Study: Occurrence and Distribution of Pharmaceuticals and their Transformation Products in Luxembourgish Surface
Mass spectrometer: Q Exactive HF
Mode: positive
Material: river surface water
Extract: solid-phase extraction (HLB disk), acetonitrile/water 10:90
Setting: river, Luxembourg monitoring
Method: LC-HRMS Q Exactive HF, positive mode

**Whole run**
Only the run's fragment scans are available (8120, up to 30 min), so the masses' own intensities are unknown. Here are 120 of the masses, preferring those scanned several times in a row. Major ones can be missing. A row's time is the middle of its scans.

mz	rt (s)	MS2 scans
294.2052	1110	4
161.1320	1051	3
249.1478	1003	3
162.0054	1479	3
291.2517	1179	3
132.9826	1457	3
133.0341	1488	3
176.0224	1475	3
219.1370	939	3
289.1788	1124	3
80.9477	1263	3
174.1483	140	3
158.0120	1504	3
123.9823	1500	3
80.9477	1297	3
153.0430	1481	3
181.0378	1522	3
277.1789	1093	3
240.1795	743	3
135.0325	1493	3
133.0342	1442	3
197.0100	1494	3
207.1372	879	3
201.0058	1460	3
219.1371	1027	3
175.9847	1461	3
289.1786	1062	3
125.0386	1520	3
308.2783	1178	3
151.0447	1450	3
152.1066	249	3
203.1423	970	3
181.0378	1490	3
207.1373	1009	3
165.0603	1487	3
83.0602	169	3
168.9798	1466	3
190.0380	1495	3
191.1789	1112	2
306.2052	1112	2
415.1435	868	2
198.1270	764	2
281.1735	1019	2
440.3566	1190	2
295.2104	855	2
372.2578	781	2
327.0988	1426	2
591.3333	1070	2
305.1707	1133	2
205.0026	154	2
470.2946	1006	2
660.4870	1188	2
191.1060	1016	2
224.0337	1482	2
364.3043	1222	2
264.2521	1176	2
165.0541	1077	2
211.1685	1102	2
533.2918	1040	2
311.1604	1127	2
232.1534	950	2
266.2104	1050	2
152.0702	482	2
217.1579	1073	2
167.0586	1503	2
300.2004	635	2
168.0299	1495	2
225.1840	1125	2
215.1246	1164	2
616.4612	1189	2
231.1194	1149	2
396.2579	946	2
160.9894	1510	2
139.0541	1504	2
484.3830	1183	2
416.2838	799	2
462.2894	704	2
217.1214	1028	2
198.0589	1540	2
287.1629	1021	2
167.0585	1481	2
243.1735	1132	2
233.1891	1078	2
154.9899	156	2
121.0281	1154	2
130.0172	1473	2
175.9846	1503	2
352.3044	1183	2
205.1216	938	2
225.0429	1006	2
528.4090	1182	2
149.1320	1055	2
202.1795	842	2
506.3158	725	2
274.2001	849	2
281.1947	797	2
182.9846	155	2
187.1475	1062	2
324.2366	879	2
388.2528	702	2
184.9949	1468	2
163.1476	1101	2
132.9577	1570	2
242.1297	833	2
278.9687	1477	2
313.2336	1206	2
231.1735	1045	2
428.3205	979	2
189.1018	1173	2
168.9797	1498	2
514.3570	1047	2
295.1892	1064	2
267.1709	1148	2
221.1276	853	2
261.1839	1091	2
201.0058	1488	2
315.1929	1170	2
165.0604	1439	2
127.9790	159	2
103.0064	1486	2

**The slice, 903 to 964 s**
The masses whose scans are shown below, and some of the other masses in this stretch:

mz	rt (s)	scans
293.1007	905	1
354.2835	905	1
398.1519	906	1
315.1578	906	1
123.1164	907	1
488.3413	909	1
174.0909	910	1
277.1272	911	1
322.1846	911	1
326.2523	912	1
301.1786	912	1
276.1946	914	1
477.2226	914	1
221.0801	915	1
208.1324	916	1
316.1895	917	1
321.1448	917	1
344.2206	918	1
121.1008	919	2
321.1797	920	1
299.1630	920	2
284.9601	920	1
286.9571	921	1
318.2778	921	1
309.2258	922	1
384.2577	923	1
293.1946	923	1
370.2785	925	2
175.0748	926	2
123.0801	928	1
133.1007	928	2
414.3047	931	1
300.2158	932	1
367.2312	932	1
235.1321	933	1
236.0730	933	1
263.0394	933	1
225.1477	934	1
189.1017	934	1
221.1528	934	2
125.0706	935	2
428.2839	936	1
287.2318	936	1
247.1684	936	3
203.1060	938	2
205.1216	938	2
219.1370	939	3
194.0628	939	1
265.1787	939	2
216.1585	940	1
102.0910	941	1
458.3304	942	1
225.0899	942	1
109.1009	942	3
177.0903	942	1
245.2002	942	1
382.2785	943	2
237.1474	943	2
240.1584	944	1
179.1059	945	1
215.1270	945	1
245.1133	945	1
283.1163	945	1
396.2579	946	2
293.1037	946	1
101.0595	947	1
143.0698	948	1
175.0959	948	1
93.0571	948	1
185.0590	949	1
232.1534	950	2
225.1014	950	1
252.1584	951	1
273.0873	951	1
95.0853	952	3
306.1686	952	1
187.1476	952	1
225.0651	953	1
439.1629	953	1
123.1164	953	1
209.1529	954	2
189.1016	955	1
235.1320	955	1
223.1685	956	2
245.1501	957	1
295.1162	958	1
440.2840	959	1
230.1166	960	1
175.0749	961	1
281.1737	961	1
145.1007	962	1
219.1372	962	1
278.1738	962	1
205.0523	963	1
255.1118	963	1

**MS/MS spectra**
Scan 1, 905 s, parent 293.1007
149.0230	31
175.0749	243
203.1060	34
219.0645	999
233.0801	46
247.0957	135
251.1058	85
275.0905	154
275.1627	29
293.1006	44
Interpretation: Composition C15H17O6+; not identified further.
Fragment ions:
175.0749 C11H11O2+
219.0645 C12H11O4+ (C3H6O2 lost)
233.0801 C13H13O4+ (C2H4O2 lost)
247.0957 C14H15O4+ (CH2O2 lost)
275.0905 C15H15O5+ (H2O lost)
293.1006 precursor

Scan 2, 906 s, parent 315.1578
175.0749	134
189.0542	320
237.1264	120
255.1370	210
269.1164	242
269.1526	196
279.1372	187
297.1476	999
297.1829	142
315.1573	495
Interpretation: Composition C19H23O4+; not identified further.
Fragment ions:
175.0749 C11H11O2+
189.0542 C11H9O3+
237.1264 C17H17O+ (C2H6O3 lost)
255.1370 C17H19O2+ (C2H4O2 lost)
269.1164 C17H17O3+ (C2H6O lost)
269.1526 C18H21O2+ (CH2O2 lost)
279.1372 C19H19O2+ (2 H2O lost)
297.1476 C19H21O3+ (H2O lost)
315.1573 precursor

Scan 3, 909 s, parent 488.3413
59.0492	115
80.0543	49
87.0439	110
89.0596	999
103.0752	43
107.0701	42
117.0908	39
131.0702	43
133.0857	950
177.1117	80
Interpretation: C22H50NO10+; most likely C22H46O10 as [M+NH4]+. No structure assigned. Class: Organooxygen compounds.
Candidates for C22H46O10 [M+NH4]+, with the chance of each:
CCCOCCOCCOCCOCCOCCOCCOCCOCCOCCOC (0.28)
COCCOCCOCCOCCOCCOCCOCCOCCOCCOC(C)C (0.11)
something else (0.61)
Fragment ions:
59.0492 C3H7O+
87.0439 C4H7O2+
89.0596 C4H9O2+
103.0752 C5H11O2+
107.0701 C4H11O3+
131.0702 C6H11O3+
133.0857 C6H13O3+
177.1117 C8H17O4+

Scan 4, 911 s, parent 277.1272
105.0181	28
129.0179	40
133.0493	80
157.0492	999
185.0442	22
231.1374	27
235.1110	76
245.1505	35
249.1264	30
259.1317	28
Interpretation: Putatively Triethyl citrate (C12H20O7, [M+H]+): CCOC(=O)CC(O)(CC(=O)OCC)C(=O)OCC Isomers are not excluded. Belongs to Organic acids and derivatives > Carboxylic acids and derivatives.
Fragment ions:
105.0181 C3H5O4+
129.0179 C5H5O4+
133.0493 C5H9O4+
157.0492 C7H9O4+

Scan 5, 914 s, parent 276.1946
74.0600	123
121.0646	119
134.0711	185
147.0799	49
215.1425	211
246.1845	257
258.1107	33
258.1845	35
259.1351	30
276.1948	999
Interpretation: Ion formula probably C17H26NO2+.
Candidates, with the chance of each:
5-(4-methoxyphenyl)-3-methyl-1-oxa-3-azaspiro[5.5]undecane, COc1ccc(C2CN(C)COC23CCCCC3)cc1 as [M+H]+ (0.35)
Venlafaxine N-Oxide, COc1ccc(C(C[N+](C)(C)[O-])C2(O)CCCCC2)cc1 as [M+H-H2O]+ (0.05)
CN1COC2(CCCCC2)C(c2ccc(CO)cc2)C1 as [M+H]+ (0.05)
something else (0.55)
Fragment ions:
74.0600 C3H8NO+
121.0646 C8H9O+
147.0799 C10H11O+
215.1425 C15H19O+ (C2H7NO lost)
246.1845 C16H24NO+ (CH2O lost)
258.1845 C17H24NO+ (H2O lost)
276.1948 precursor

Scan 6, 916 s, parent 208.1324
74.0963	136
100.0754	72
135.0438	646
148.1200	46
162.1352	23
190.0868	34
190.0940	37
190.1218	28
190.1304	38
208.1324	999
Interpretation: Composition C12H18NO2+; not identified further.
Fragment ions:
74.0963 C4H12N+
100.0754 C5H10NO+
135.0438 C8H7O2+ (C4H11N lost)
190.1218 C12H16NO+ (H2O lost)
208.1324 precursor

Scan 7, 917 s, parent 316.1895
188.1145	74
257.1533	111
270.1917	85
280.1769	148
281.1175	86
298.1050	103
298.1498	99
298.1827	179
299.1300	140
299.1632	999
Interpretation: Precursor loses NH3 to 299.1632. Formula candidates: C19H26NO3+, score 0.63. Under C19H26NO3+: fragments: 299.1632 C19H23O3+, 257.1533 C17H21O2+. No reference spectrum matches.

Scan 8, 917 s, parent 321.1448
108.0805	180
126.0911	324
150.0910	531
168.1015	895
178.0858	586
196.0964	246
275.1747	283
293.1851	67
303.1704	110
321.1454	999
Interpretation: Composition C19H22NaO3+; not identified further. Another ion of the same compound would help confirm this. Much of the strong signal is not assigned to this ion.

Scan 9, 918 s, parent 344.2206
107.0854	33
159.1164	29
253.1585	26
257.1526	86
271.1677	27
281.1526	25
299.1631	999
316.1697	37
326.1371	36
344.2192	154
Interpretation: Precursor loses C2H7N to 299.1631. Formula candidates: C21H30NO3+, score 0.48. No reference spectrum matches.

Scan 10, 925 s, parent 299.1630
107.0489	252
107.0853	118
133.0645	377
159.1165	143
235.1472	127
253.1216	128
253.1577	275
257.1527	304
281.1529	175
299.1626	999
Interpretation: Composition C19H23O3+; not identified further.
Fragment ions:
107.0489 C7H7O+
107.0853 C8H11+
133.0645 C9H9O+
159.1165 C12H15+
235.1472 C18H19+ (CH2O2 + H2O lost)
253.1216 C17H17O2+ (C2H6O lost)
253.1577 C18H21O+ (CH2O2 lost)
257.1527 C17H21O2+ (C2H2O lost)
281.1529 C19H21O2+ (H2O lost)
299.1626 precursor

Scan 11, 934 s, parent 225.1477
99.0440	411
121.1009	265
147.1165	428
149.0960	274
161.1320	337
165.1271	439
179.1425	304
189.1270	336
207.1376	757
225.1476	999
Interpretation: Composition C13H21O3+; not identified further.
Fragment ions:
99.0440 C5H7O2+
121.1009 C9H13+
147.1165 C11H15+ (C2H6O3 lost)
149.0960 C10H13O+ (C3H8O2 lost)
161.1320 C12H17+ (CH2O2 + H2O lost)
165.1271 C11H17O+ (C2H4O2 lost)
179.1425 C12H19O+ (CH2O2 lost)
189.1270 C13H17O+ (2 H2O lost)
207.1376 C13H19O2+ (H2O lost)
225.1476 precursor

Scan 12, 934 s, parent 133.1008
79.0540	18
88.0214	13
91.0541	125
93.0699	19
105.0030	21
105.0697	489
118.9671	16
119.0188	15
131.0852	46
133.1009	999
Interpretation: Composition C10H13+; not identified further.
Fragment ions:
91.0541 C7H7+ (C3H6 lost)
105.0697 C8H9+ (C2H4 lost)
133.1009 precursor

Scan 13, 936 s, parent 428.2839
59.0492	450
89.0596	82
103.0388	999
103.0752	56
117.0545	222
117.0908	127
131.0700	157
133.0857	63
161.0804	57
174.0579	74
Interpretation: C19H42NO9+; most likely C19H38O9 as [M+NH4]+. No structure assigned. Class: Carboxylic acids and derivatives.
Fragment ions:
59.0492 C3H7O+
89.0596 C4H9O2+
103.0388 C4H7O3+
103.0752 C5H11O2+
117.0545 C5H9O3+
117.0908 C6H13O2+
131.0700 C6H11O3+
133.0857 C6H13O3+
161.0804 C7H13O4+

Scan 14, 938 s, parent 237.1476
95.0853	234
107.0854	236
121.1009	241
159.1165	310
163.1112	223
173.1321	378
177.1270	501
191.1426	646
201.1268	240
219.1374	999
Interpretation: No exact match. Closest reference: Terrecyclic Acid, C=C1C(=O)CC2C3CCC(C(=O)O)C12CC3(C)C ([M+H]+ 249.1485), shifted by -12.0000 (-C). Likely C14H20O3, observed as [M+H]+. Treat the relationship as a lead only.
Fragment ions:
95.0853 C7H11+
107.0854 C8H11+
121.1009 C9H13+
159.1165 C12H15+ (C2H6O3 lost)
163.1112 C11H15O+ (C3H6O2 lost)
173.1321 C13H17+ (CH2O2 + H2O lost)
177.1270 C12H17O+ (C2H4O2 lost)
191.1426 C13H19O+ (CH2O2 lost)
201.1268 C14H17O+ (2 H2O lost)
219.1374 C14H19O2+ (H2O lost)

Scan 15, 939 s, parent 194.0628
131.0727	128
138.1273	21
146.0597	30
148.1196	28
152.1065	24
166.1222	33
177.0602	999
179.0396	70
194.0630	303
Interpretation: C10H12NOS+; most likely C10H11NOS as [M+H]+. No structure assigned.
Candidates for C10H11NOS [M+H]+, with the chance of each:
2,3-dimethyl-5-sulfinyl-6,7-dihydroindole, CC1=C(C)C2=CC(=S=O)CCC2=N1 (0.11)
8-methylsulfinyl-6,7-dihydroquinoline, CS(=O)C1=c2ncccc2=CCC1 (0.09)
CC1=CS(=O)c2ccccc2N1C (0.05)
something else (0.75)
Fragment ions:
131.0727 C9H9N+•
177.0602 C10H11NS+•
194.0630 precursor

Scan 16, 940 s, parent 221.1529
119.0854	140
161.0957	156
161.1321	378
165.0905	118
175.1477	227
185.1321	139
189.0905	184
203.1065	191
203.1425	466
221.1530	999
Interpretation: Composition C14H21O2+; not identified further.
Fragment ions:
119.0854 C9H11+
161.0957 C11H13O+ (C3H8O lost)
161.1321 C12H17+ (C2H4O2 lost)
165.0905 C10H13O2+ (C4H8 lost)
175.1477 C13H19+ (CH2O2 lost)
185.1321 C14H17+ (2 H2O lost)
203.1425 C14H19O+ (H2O lost)
221.1530 precursor

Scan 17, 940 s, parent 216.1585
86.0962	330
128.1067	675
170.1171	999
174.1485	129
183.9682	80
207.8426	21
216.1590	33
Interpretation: Best structure, with high confidence: Ethyl 3-(N-butylacetamido)propionate, CCCCN(CCC(=O)OCC)C(C)=O (C11H21NO3, [M+H]+). Class: Carboxylic acids and derivatives.
Candidates for C11H21NO3 [M+H]+, with the chance of each:
Ethyl 3-(N-butylacetamido)propionate, CCCCN(CCC(=O)OCC)C(C)=O (0.96)
something else (0.04)
Fragment ions:
86.0962 C5H12N+
128.1067 C7H14NO+ (piece *CN(CCCC)C(C)=O)
170.1171 C9H16NO2+ (C2H6O lost)
174.1485 C9H20NO2+ (C2H2O lost)
216.1590 precursor

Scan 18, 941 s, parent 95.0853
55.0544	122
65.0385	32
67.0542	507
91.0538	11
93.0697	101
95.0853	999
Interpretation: Composition C7H11+; not identified further.
Fragment ions:
55.0544 C4H7+ (C3H4 lost)
65.0385 C5H5+ (C2H6 lost)
67.0542 C5H7+ (C2H4 lost)
95.0853 precursor

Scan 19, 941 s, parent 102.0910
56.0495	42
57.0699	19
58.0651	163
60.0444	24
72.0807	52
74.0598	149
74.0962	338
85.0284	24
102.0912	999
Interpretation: Composition C5H12NO+; not identified further.
Fragment ions:
56.0495 C3H6N+ (C2H6O lost)
57.0699 C4H9+ (CH3NO lost)
58.0651 C3H8N+ (C2H4O lost)
60.0444 C2H6NO+ (C3H6 lost)
72.0807 C4H10N+ (CH2O lost)
74.0598 C3H8NO+ (C2H4 lost)
74.0962 C4H12N+ (CO lost)
102.0912 precursor

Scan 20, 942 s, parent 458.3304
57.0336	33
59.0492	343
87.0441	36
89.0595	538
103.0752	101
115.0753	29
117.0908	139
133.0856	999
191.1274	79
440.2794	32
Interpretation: C21H48NO9+; most likely C21H44O9 as [M+NH4]+. No structure assigned. Class: Organooxygen compounds.
Candidates for C21H44O9 [M+NH4]+, with the chance of each:
CC(CO)OCC(C)OCC(C)OCC(C)OCC(C)OCCOCCOCCO (in silico) (0.09)
CC(O)COC(C)COC(C)COC(C)COC(C)COCCOCCOCCO (in silico) (0.04)
something else (0.87)
Fragment ions:
59.0492 C3H7O+
89.0595 C4H9O2+
103.0752 C5H11O2+
117.0908 C6H13O2+
133.0856 C6H13O3+
191.1274 C9H19O4+

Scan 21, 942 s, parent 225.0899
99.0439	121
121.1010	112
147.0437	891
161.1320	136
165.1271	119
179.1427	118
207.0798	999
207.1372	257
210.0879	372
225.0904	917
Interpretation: C15H13O2+; most likely C15H12O2 as [M+H]+. No structure assigned.
Fragment ions:
99.0439 C5H7O2+
147.0437 C9H7O2+ (C6H6 lost)
207.0798 C15H11O+ (H2O lost)
225.0904 precursor

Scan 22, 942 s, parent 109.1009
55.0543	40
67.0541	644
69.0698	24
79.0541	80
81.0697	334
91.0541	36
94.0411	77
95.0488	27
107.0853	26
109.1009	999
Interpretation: Composition C8H13+; not identified further.
Fragment ions:
55.0543 C4H7+ (C4H6 lost)
67.0541 C5H7+ (C3H6 lost)
79.0541 C6H7+ (C2H6 lost)
81.0697 C6H9+ (C2H4 lost)
109.1009 precursor

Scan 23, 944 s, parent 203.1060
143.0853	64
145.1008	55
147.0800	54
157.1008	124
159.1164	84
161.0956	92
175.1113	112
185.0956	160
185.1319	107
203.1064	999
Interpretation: Composition C13H15O2+; not identified further.
Fragment ions:
143.0853 C11H11+ (C2H4O2 lost)
145.1008 C11H13+ (C2H2O2 lost)
147.0800 C10H11O+ (C3H4O lost)
157.1008 C12H13+ (CH2O2 lost)
159.1164 C12H15+ (CO2 lost)
161.0956 C11H13O+ (C2H2O lost)
175.1113 C12H15O+ (CO lost)
185.0956 C13H13O+ (H2O lost)
203.1064 precursor

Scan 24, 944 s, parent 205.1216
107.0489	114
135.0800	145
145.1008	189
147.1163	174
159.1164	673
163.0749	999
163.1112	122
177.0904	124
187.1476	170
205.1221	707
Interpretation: Composition C13H17O2+; not identified further.
Fragment ions:
107.0489 C7H7O+ (C6H10O lost)
135.0800 C9H11O+ (C4H6O lost)
145.1008 C11H13+ (C2H4O2 lost)
147.1163 C11H15+ (C2H2O2 lost)
159.1164 C12H15+ (CH2O2 lost)
163.0749 C10H11O2+ (C3H6 lost)
163.1112 C11H15O+ (C2H2O lost)
177.0904 C11H13O2+ (C2H4 lost)
205.1221 precursor

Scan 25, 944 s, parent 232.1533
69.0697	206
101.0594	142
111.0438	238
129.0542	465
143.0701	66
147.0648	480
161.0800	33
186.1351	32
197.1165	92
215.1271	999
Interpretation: Composition C11H22NO4+; not identified further.
Fragment ions:
69.0697 C5H9+
101.0594 C5H9O2+
111.0438 C6H7O2+
129.0542 C6H9O3+
143.0701 C7H11O3+ (C4H11NO lost)
147.0648 C6H11O4+ (C5H11N lost)
197.1165 C11H17O3+ (H2O + NH3 lost)
215.1271 C11H19O4+ (NH3 lost)

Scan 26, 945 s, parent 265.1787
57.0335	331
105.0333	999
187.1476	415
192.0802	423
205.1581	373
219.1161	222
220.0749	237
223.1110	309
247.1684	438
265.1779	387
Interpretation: Composition C16H25O3+; not identified further.
Fragment ions:
57.0335 C3H5O+
105.0333 C7H5O+
187.1476 C14H19+ (C2H6O3 lost)
205.1581 C14H21O+ (C2H4O2 lost)
247.1684 C16H23O2+ (H2O lost)
265.1779 precursor

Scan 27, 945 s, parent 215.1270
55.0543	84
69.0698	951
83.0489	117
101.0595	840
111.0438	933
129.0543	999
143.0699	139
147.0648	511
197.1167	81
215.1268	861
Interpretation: Composition C11H19O4+; not identified further.
Fragment ions:
55.0543 C4H7+
69.0698 C5H9+
83.0489 C5H7O+
101.0595 C5H9O2+
111.0438 C6H7O2+
129.0543 C6H9O3+ (C5H10O lost)
143.0699 C7H11O3+ (C4H8O lost)
147.0648 C6H11O4+ (C5H8 lost)
197.1167 C11H17O3+ (H2O lost)
215.1268 precursor

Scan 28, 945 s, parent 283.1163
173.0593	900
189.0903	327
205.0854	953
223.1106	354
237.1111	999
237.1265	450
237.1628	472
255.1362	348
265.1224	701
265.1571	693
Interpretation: Ion formula probably C14H19O6+.

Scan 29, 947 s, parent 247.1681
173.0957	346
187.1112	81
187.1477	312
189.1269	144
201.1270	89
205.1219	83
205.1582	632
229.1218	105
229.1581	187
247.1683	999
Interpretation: Composition C16H23O2+; not identified further.
Fragment ions:
173.0957 C12H13O+ (C4H10O lost)
187.1112 C13H15O+ (C3H8O lost)
187.1477 C14H19+ (C2H4O2 lost)
189.1269 C13H17O+ (C3H6O lost)
201.1270 C14H17O+ (C2H6O lost)
205.1219 C13H17O2+ (C3H6 lost)
205.1582 C14H21O+ (C2H2O lost)
229.1581 C16H21O+ (H2O lost)
247.1683 precursor

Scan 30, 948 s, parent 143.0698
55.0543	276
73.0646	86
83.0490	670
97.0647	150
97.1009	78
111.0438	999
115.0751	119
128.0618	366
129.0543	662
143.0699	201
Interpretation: Composition C7H11O3+; not identified further. Possibly formed in the source.
Fragment ions:
55.0543 C4H7+ (C3H4O3 lost)
73.0646 C4H9O+ (C3H2O2 lost)
83.0490 C5H7O+ (C2H4O2 lost)
97.0647 C6H9O+ (CH2O2 lost)
111.0438 C6H7O2+ (CH4O lost)
115.0751 C6H11O2+ (CO lost)
129.0543 C6H9O3+ (CH2 lost)
143.0699 precursor

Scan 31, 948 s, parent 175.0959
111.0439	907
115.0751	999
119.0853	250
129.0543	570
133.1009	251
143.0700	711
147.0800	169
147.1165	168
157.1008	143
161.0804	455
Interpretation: Likely Dimethyl adipate, COC(=O)CCCCC(=O)OC (C8H14O4, [M+H]+). Class: Fatty Acyls.
Candidates for C8H14O4 [M+H]+, with the chance of each:
Dimethyl adipate, COC(=O)CCCCC(=O)OC (0.73)
something else (0.27)
Fragment ions:
111.0439 C6H7O2+
115.0751 C6H11O2+ (piece *CCCCC(=O)OC)
129.0543 C6H9O3+ (C2H6O lost)
143.0700 C7H11O3+ (CH4O lost)
161.0804 C7H13O4+ (CH2 lost)

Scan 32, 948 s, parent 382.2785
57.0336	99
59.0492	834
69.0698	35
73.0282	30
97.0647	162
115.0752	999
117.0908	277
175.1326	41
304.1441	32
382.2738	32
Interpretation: C18H40NO7+; most likely C18H36O7 as [M+NH4]+. No structure assigned. Class: Organooxygen compounds.
Fragment ions:
57.0336 C3H5O+
59.0492 C3H7O+
97.0647 C6H9O+
115.0752 C6H11O2+
117.0908 C6H13O2+
175.1326 C9H19O3+

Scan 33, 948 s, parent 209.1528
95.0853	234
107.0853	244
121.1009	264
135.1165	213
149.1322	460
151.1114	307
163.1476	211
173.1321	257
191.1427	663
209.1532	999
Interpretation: Composition C13H21O2+; not identified further.
Fragment ions:
95.0853 C7H11+
107.0853 C8H11+
121.1009 C9H13+ (C4H8O2 lost)
135.1165 C10H15+ (C3H6O2 lost)
149.1322 C11H17+ (C2H4O2 lost)
151.1114 C10H15O+ (C3H6O lost)
163.1476 C12H19+ (CH2O2 lost)
173.1321 C13H17+ (2 H2O lost)
191.1427 C13H19O+ (H2O lost)
209.1532 precursor

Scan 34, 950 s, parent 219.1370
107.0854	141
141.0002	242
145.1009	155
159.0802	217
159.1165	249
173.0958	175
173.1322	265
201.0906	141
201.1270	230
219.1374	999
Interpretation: Composition C14H19O2+; not identified further.
Fragment ions:
107.0854 C8H11+
145.1009 C11H13+ (C3H6O2 lost)
159.0802 C11H11O+ (C3H8O lost)
159.1165 C12H15+ (C2H4O2 lost)
173.0958 C12H13O+ (C2H6O lost)
173.1322 C13H17+ (CH2O2 lost)
201.1270 C14H17O+ (H2O lost)
219.1374 precursor

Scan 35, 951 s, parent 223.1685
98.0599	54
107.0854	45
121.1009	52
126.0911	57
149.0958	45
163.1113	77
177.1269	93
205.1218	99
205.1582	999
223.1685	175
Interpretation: C14H23O2+; most likely C14H22O2 as [M+H]+. No structure assigned.
Fragment ions:
107.0854 C8H11+
121.1009 C9H13+
149.0958 C10H13O+ (C4H10O lost)
163.1113 C11H15O+ (C3H8O lost)
177.1269 C12H17O+ (C2H6O lost)
205.1582 C14H21O+ (H2O lost)
223.1685 precursor

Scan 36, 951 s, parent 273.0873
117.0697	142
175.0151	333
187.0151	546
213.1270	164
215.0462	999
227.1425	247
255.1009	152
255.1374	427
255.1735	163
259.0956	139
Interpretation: Low-mass fragments fit 117.0697 C9H9+. No confident formula. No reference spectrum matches.

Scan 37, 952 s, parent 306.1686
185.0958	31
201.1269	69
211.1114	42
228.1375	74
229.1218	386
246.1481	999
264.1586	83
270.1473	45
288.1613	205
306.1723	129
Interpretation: Composition C17H24NO4+; not identified further.
Fragment ions:
201.1269 C14H17O+
211.1114 C15H15O+
228.1375 C15H18NO+ (C2H6O3 lost)
229.1218 C15H17O2+ (C2H7NO2 lost)
246.1481 C15H20NO2+ (C2H4O2 lost)
264.1586 C15H22NO3+ (C2H2O lost)
270.1473 C17H20NO2+ (2 H2O lost)
306.1723 precursor

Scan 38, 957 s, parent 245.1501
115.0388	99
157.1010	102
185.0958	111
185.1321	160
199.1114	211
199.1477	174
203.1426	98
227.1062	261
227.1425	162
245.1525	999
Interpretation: Composition C14H22NaO2+; not identified further. Another ion of the same compound would help confirm this.

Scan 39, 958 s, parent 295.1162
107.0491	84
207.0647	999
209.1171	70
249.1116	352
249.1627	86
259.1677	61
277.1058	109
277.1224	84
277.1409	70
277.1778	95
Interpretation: Composition C15H19O6+; not identified further.
Fragment ions:
107.0491 C7H7O+
207.0647 C11H11O4+ (C4H8O2 lost)
209.1171 C12H17O3+ (C3H2O3 lost)
249.1116 C14H17O4+ (CH2O2 lost)
277.1058 C15H17O5+ (H2O lost)

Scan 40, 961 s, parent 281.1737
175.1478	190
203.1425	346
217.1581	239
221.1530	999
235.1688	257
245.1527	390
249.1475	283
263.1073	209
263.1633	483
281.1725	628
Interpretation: C16H25O4+; most likely C16H24O4 as [M+H]+. No structure assigned.
Fragment ions:
175.1478 C13H19+
203.1425 C14H19O+ (C2H6O3 lost)
217.1581 C15H21O+ (CH2O2 + H2O lost)
221.1530 C14H21O2+ (C2H4O2 lost)
235.1688 C15H23O2+ (CH2O2 lost)
245.1527 C16H21O2+ (2 H2O lost)
249.1475 C15H21O3+ (CH4O lost)
263.1633 C16H23O3+ (H2O lost)
281.1725 precursor

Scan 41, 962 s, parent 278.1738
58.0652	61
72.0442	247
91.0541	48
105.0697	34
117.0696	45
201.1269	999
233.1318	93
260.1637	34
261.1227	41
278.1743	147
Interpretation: Composition C16H24NO3+; not identified further.
Fragment ions:
58.0652 C3H8N+
72.0442 C3H6NO+
91.0541 C7H7+
117.0696 C9H9+
201.1269 C14H17O+ (C2H7NO2 lost)
278.1743 precursor

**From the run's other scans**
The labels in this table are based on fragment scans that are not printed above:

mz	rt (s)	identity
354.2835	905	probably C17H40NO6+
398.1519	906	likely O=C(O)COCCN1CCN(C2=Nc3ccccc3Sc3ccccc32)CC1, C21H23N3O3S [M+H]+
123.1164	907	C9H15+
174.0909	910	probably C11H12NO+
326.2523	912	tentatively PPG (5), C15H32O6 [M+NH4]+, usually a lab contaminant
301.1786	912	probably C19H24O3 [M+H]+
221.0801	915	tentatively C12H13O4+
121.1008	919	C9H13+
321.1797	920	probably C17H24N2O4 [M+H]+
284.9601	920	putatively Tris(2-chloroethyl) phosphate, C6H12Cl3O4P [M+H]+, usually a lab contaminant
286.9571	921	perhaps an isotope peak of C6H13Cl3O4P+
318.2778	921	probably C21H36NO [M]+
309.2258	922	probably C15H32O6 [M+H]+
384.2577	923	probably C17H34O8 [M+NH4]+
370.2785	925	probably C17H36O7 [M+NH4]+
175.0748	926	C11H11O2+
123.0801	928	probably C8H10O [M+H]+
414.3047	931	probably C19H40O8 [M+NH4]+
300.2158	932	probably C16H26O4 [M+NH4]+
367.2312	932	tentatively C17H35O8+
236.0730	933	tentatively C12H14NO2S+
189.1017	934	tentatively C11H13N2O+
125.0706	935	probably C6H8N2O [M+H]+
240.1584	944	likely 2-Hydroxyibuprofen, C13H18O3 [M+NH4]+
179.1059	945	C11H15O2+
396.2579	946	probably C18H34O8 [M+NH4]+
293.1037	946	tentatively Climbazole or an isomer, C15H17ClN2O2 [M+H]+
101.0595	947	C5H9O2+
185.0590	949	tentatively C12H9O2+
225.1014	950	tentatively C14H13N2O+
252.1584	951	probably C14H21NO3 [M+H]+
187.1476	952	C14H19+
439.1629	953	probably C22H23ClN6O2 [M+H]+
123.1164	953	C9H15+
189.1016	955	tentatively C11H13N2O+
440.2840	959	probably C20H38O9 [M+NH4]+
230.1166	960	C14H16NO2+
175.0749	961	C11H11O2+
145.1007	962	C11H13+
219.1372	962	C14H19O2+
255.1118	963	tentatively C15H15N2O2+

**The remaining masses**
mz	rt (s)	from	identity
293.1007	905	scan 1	C15H17O6+
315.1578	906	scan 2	C19H23O4+
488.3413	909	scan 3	probably C22H46O10 [M+NH4]+, in a PEG-type series, so probably a contaminant
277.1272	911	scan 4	putatively Triethyl citrate, C12H20O7 [M+H]+, usually a lab contaminant
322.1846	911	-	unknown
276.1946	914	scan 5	tentatively C17H26NO2+
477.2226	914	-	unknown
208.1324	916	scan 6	C12H18NO2+
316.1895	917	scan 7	unknown
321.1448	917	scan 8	probably C19H22NaO3+ (the spectrum may be mixed)
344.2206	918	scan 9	unknown
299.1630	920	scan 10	C19H23O3+
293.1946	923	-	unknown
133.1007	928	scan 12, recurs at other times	C10H13+ (perhaps background, or a peak's tail)
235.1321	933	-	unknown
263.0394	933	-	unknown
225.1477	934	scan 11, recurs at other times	C13H21O3+ (perhaps background, or a peak's tail)
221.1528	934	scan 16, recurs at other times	C14H21O2+ (perhaps background, or a peak's tail)
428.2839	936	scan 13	probably C19H38O9 [M+NH4]+
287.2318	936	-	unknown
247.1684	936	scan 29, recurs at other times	C16H23O2+ (perhaps background, or a peak's tail)
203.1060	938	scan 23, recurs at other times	C13H15O2+ (perhaps background, or a peak's tail)
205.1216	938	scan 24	C13H17O2+
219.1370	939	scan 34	C14H19O2+
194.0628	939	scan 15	probably C10H11NOS [M+H]+
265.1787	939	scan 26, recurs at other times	C16H25O3+ (perhaps background, or a peak's tail)
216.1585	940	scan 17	Ethyl 3-(N-butylacetamido)propionate, C11H21NO3 [M+H]+
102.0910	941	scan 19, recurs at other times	C5H12NO+ (perhaps background, or a peak's tail)
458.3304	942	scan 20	probably C21H44O9 [M+NH4]+
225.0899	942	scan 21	probably C15H12O2 [M+H]+
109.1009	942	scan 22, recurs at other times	C8H13+ (perhaps background, or a peak's tail)
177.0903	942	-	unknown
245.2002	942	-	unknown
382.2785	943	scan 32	probably C18H36O7 [M+NH4]+
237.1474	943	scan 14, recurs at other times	probably C14H20O3 [M+H]+ (perhaps background, or a peak's tail)
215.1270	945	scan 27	C11H19O4+
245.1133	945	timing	probably [M+Na]+ of the molecule that gives 240.1584 (likely 2-Hydroxyibuprofen)
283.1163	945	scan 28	tentatively C14H19O6+
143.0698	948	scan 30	C7H11O3+
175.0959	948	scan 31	likely Dimethyl adipate, C8H14O4 [M+H]+, usually a lab contaminant
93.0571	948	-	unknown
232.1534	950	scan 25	C11H22NO4+
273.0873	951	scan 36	unknown
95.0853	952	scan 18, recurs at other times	C7H11+ (perhaps background, or a peak's tail)
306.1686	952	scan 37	C17H24NO4+
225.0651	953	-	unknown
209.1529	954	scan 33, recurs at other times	C13H21O2+ (perhaps background, or a peak's tail)
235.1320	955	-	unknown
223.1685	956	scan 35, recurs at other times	probably C14H22O2 [M+H]+ (perhaps background, or a peak's tail)
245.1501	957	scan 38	probably C14H22NaO2+
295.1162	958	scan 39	C15H19O6+
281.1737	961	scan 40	probably C16H24O4 [M+H]+
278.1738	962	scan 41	C16H24NO3+
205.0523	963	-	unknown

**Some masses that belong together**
- At 944 s, 2 masses probably come from one molecule, likely 2-Hydroxyibuprofen (C13H18O3): 240.1584 [M+NH4]+ and 245.1133 [M+Na]+.